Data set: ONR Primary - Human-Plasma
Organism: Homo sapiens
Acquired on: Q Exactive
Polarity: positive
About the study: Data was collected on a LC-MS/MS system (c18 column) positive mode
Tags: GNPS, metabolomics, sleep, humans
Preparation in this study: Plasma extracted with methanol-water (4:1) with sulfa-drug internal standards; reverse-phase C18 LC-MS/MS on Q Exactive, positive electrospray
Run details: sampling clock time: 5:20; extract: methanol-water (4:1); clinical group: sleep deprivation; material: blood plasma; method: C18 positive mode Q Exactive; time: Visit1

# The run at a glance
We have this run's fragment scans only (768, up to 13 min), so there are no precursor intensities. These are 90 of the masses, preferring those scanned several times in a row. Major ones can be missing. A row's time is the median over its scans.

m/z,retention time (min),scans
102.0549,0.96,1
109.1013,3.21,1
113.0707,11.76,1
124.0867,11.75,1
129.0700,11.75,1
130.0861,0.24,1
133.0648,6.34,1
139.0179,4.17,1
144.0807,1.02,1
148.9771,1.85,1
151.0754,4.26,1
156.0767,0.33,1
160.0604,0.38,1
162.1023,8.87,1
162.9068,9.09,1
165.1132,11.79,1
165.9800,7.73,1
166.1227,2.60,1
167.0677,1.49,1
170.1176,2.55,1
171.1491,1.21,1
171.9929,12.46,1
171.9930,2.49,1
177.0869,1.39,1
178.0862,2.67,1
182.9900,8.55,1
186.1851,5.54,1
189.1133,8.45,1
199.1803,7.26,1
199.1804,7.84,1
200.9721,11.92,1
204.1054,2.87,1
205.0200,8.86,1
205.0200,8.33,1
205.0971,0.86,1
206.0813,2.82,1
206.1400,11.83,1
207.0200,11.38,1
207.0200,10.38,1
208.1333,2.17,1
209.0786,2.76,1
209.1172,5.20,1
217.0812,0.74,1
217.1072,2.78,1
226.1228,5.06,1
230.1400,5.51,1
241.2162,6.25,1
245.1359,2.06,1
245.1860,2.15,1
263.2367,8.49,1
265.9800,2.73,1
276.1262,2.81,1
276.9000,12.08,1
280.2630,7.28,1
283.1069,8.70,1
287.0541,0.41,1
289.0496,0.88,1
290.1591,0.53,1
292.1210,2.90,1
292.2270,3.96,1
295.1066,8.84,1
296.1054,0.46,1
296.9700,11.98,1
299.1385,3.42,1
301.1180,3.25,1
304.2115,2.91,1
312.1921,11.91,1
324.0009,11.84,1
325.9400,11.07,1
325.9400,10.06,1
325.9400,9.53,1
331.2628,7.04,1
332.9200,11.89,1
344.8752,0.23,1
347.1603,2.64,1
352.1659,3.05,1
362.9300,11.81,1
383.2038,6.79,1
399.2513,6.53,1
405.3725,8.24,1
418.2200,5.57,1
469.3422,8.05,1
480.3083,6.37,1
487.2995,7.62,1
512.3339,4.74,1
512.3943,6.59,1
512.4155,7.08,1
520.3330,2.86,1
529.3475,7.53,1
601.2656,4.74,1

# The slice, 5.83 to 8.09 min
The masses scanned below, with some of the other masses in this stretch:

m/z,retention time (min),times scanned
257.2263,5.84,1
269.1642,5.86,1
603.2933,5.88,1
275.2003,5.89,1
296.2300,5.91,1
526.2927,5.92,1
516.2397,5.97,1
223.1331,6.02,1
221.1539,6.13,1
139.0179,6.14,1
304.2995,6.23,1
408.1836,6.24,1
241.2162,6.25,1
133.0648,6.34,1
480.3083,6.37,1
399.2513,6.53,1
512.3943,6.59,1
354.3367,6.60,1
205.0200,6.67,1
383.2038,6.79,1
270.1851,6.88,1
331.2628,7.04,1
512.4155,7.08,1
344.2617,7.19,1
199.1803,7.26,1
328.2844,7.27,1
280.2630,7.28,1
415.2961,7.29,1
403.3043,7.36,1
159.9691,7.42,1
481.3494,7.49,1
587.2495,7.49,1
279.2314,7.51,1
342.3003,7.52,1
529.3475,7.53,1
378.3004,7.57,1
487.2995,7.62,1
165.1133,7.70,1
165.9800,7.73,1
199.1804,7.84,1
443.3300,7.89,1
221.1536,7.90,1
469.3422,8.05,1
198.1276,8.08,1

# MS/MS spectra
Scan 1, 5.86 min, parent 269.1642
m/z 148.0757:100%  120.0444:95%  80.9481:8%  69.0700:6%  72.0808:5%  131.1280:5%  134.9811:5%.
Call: 1,3-diethyldiphenylurea, CCN(C(=O)N(CC)c1ccccc1)c1ccccc1; C17H20N2O, [M+H]+. No standard was run. Likely class: Benzene and substituted derivatives.
Peaks: 148.0757 = C9H10NO+ (piece *C(=O)N(CC)c1ccccc1); 120.0444 = C7H6NO+; 72.0808 = C4H10N+; 69.0700 = C5H9+
Structure candidates for C17H20N2O [M+H]+, most likely first: 1,3-diethyldiphenylurea, CCN(C(=O)N(CC)c1ccccc1)c1ccccc1 (93%); other (7%)

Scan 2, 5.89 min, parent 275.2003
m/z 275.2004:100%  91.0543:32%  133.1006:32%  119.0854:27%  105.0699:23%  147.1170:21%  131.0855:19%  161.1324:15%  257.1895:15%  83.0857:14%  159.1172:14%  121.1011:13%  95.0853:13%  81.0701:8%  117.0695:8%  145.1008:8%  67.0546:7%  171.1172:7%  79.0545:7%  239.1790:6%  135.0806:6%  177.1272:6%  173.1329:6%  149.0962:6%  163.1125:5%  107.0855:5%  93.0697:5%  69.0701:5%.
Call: Composition C18H27O2+; not identified further. Likely class: Fatty Acyls.
Peaks: 275.2004 = C18H27O2+ precursor; 257.1895 = C18H25O+; 239.1790 = C18H23+; 177.1272 = C12H17O+; 173.1329 = C13H17+; 171.1172 = C13H15+; 163.1125 = C11H15O+; 161.1324 = C12H17+; 159.1172 = C12H15+; 149.0962 = C10H13O+; 147.1170 = C11H15+; 145.1008 = C11H13+; 135.0806 = C9H11O+; 133.1006 = C10H13+; 131.0855 = C10H11+; 121.1011 = C9H13+; 119.0854 = C9H11+; 117.0695 = C9H9+; 107.0855 = C8H11+; 105.0699 = C8H9+; 95.0853 = C7H11+; 93.0697 = C7H9+; 91.0543 = C7H7+; 83.0857 = C6H11+; 81.0701 = C6H9+; 79.0545 = C6H7+; 69.0701 = C5H9+; 67.0546 = C5H7+

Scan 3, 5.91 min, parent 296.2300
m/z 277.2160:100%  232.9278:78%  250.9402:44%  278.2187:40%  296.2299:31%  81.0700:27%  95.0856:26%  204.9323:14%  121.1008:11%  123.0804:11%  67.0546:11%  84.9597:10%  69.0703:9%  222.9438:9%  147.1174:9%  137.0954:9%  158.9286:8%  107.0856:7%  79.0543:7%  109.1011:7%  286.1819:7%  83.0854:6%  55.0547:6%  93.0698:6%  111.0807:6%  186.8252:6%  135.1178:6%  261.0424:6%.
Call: Composition C18H31O3+; not identified further. The selected precursor is its M+1 isotope peak.

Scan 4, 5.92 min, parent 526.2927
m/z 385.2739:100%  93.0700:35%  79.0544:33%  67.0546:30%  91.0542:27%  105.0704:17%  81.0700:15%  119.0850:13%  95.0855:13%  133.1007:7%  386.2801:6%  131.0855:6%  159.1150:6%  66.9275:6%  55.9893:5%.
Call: Level 3: LPE 22:6 | C27H44NO7P | [M+H]+.
Peaks: 385.2739 = C25H37O3+; 133.1007 = C10H13+; 131.0855 = C10H11+; 119.0850 = C9H11+; 105.0704 = C8H9+; 95.0855 = C7H11+; 93.0700 = C7H9+; 91.0542 = C7H7+; 81.0700 = C6H9+; 79.0544 = C6H7+; 67.0546 = C5H7+

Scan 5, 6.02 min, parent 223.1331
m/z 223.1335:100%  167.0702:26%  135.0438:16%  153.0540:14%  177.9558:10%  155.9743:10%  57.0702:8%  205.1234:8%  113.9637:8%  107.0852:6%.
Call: Composition C13H19O3+; not identified further.
Peaks: 223.1335 = C13H19O3+ precursor; 167.0702 = C9H11O3+; 153.0540 = C8H9O3+; 135.0438 = C8H7O2+; 107.0852 = C8H11+; 57.0702 = C4H9+

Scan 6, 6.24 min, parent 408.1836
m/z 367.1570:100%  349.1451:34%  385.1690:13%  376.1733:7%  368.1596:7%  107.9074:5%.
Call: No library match. Formula candidates: C24H27ClN3O+ 0.88. Top candidate: [M+H]+ of C24H26ClN3O. Assuming C24H27ClN3O+: peaks explained: 367.1570 C22H24ClN2O+, 349.1451 C22H22ClN2+.

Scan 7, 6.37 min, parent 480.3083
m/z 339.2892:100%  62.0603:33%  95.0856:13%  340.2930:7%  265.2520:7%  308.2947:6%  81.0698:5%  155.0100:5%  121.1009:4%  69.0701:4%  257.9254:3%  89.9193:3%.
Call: Lipid: LPE 18:1 (C23H46NO7P, [M+H]+). Double-bond position and branching are not determined.
Peaks: 339.2892 = C21H39O3+; 308.2947 = C20H38NO+; 265.2520 = C18H33O+; 155.0100 = C3H8O5P+; 95.0856 = C7H11+; 81.0698 = C6H9+; 62.0603 = C2H8NO+

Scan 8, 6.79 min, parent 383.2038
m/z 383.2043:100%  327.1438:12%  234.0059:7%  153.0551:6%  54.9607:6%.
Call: Best ion formula, uncertain: C18H32NaO7+.

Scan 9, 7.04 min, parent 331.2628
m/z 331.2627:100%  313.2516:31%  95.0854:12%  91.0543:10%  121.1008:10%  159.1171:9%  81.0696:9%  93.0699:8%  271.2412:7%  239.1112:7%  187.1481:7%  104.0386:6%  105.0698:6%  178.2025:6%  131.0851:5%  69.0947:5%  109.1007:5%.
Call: Composition C22H35O2+; not identified further.
Peaks: 331.2627 = C22H35O2+ precursor; 313.2516 = C22H33O+; 271.2412 = C20H31+; 187.1481 = C14H19+; 159.1171 = C12H15+; 131.0851 = C10H11+; 121.1008 = C9H13+; 109.1007 = C8H13+; 105.0698 = C8H9+; 95.0854 = C7H11+; 93.0699 = C7H9+; 91.0543 = C7H7+; 81.0696 = C6H9+

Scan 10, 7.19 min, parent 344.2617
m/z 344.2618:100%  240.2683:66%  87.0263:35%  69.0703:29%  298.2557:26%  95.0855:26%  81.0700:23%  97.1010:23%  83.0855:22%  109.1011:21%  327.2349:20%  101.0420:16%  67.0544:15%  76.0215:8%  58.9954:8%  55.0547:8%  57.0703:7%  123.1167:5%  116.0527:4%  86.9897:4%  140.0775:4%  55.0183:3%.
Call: C19H38NO2S+; most likely C19H37NO2S as [M+H]+. No structure assigned. Likely class: Carboxylic acids and derivatives.
Peaks: 344.2618 = C19H38NO2S+ precursor; 327.2349 = C19H35O2S+; 298.2557 = C18H36NS+; 240.2683 = C16H34N+; 123.1167 = C9H15+; 116.0527 = C5H10NS+; 109.1011 = C8H13+; 101.0420 = C5H9S+; 97.1010 = C7H13+; 95.0855 = C7H11+; 87.0263 = C4H7S+; 86.9897 = C3H3OS+; 83.0855 = C6H11+; 81.0700 = C6H9+; 76.0215 = C2H6NS+; 69.0703 = C5H9+; 67.0544 = C5H7+; 58.9954 = C2H3S+; 57.0703 = C4H9+; 55.0547 = C4H7+; 55.0183 = C3H3O+
Structure candidates for C19H37NO2S [M+H]+, most likely first: CCCCCCCCCCCCCCCC1NC(C(=O)O)CS1 (in silico) (21%); other (79%)

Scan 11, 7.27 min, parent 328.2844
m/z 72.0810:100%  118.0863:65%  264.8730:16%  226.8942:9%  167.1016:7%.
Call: [M+H]+ of C19H37NO3; probably 2-(tetradecanoylamino)pentanoic acid, CCCCCCCCCCCCCC(=O)NC(CCC)C(=O)O or a near isomer. Likely class: Carboxylic acids and derivatives.
Peaks: 118.0863 = C5H12NO2+; 72.0810 = C4H10N+
Structure candidates for C19H37NO3 [M+H]+, most likely first: 2-(tetradecanoylamino)pentanoic acid, CCCCCCCCCCCCCC(=O)NC(CCC)C(=O)O (46%); Val-C14:0, CCCCCCCCCCCCCC(=O)NC(C(=O)O)C(C)C (6%); other (48%)

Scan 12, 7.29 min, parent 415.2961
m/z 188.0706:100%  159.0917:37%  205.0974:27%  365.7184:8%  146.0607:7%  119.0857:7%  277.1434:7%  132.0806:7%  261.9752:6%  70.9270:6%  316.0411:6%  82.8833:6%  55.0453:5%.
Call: [M+H]+ of C25H38N2O3. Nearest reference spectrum Trp-C14:0, CCCCCCCCCCCCCC(=O)NC(Cc1c[nH]c2ccccc12)C(=O)O; the fit is partial, so an isomer is as likely. The spectrum does not place double bonds or branches.
Peaks: 205.0974 = C11H13N2O2+; 188.0706 = C11H10NO2+; 159.0917 = C10H11N2+; 146.0607 = C9H8NO+; 132.0806 = C9H10N+

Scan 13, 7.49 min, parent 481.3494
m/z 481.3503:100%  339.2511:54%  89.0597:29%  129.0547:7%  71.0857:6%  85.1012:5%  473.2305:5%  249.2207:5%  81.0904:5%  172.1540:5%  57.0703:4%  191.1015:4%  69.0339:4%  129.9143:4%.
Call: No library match. Formula candidates: C26H50NaO6+ 0.27. By mass alone: 129.0547 C6H9O3+, 89.0597 C4H9O2+, 85.1012 C6H13+, 71.0857 C5H11+, 69.0339 C4H5O+, 57.0703 C4H9+. Often a marker: 89.0597 (polyethylene glycol unit); isomers are possible.

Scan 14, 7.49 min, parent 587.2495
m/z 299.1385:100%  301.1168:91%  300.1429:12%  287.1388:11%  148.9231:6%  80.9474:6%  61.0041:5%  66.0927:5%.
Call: Composition C32H35N4O7+; not identified further. Likely class: Tetrapyrroles and derivatives.
Peaks: 299.1385 = C17H19N2O3+; 287.1388 = C16H19N2O3+

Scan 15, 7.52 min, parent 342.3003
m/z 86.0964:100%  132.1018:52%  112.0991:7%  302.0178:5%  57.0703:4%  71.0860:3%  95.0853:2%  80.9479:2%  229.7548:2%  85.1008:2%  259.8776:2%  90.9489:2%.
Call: C20H40NO3+; most likely C20H39NO3 as [M+H]+. No structure assigned. Likely class: Carboxylic acids and derivatives.
Peaks: 132.1018 = C6H14NO2+; 86.0964 = C5H12N+
Structure candidates for C20H39NO3 [M+H]+, most likely first: Leu-C14:0, CCCCCCCCCCCCCC(=O)NC(CC(C)C)C(=O)O (26%); other (74%)

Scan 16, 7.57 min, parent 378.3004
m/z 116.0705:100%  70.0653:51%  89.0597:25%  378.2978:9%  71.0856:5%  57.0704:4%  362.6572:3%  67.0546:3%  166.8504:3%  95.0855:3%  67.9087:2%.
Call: Composition C23H40NO3+; not identified further. Likely class: Carboxylic acids and derivatives.
Peaks: 378.2978 = C23H40NO3+ precursor; 116.0705 = C5H10NO2+; 71.0856 = C5H11+; 70.0653 = C4H8N+; 57.0704 = C4H9+

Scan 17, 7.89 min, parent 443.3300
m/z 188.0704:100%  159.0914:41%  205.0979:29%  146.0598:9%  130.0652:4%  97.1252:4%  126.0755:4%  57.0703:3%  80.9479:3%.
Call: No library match. Formula candidates: C24H47N2O3S+ 0.52. Top candidate: [M+H]+ of C24H46N2O3S. Assuming C24H47N2O3S+: fragments: 159.0914 C10H11N2+, 146.0598 C9H8NO+, 130.0652 C9H8N+.

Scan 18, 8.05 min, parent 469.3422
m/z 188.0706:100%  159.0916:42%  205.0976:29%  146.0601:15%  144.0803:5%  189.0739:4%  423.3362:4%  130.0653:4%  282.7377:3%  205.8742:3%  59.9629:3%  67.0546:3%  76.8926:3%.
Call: C29H45N2O3+; most likely C29H44N2O3 as [M+H]+. No structure assigned. Likely class: Carboxylic acids and derivatives.
Peaks: 205.0976 = C11H13N2O2+; 188.0706 = C11H10NO2+; 159.0916 = C10H11N2+; 146.0601 = C9H8NO+; 144.0803 = C10H10N+

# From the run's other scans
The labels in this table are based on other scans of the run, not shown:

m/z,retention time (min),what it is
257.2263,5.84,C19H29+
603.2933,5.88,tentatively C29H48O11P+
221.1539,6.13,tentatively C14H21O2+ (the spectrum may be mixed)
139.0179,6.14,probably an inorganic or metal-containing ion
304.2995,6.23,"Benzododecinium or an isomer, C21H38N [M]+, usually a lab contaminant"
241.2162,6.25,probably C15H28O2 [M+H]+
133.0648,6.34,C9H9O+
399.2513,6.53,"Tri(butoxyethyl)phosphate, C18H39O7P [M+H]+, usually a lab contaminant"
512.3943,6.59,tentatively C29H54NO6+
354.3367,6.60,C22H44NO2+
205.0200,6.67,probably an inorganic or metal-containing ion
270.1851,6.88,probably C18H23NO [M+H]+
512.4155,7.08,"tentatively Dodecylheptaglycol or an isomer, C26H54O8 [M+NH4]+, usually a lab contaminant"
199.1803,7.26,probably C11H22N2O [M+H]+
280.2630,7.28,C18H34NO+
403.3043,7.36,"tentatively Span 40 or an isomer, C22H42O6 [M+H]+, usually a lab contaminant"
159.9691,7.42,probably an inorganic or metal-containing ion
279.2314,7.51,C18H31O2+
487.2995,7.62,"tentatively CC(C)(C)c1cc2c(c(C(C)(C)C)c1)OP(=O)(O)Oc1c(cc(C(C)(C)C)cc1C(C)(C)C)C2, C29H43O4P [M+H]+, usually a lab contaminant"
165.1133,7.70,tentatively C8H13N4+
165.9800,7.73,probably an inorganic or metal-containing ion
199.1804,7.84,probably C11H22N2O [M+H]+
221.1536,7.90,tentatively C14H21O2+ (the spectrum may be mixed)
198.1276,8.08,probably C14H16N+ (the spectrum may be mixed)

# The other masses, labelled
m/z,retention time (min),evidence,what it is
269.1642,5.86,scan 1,"1,3-diethyldiphenylurea, C17H20N2O [M+H]+, usually a lab contaminant"
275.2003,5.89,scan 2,C18H27O2+
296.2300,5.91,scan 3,perhaps an isotope peak of C18H31O3+
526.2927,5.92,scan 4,"LPE 22:6, C27H44NO7P [M+H]+"
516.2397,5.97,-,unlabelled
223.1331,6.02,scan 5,C13H19O3+
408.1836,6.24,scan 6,unlabelled
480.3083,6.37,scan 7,"LPE 18:1, C23H46NO7P [M+H]+"
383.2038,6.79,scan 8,tentatively C18H32NaO7+
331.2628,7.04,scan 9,C22H35O2+
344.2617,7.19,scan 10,probably C19H37NO2S [M+H]+
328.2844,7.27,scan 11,"likely 2-(tetradecanoylamino)pentanoic acid or an isomer, C19H37NO3 [M+H]+"
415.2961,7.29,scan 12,"tentatively Trp-C14:0 or an isomer, C25H38N2O3 [M+H]+"
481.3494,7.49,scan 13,unlabelled
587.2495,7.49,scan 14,C32H35N4O7+
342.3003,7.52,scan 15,probably C20H39NO3 [M+H]+
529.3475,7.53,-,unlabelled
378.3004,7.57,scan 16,C23H40NO3+
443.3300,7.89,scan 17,unlabelled
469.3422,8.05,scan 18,probably C29H44N2O3 [M+H]+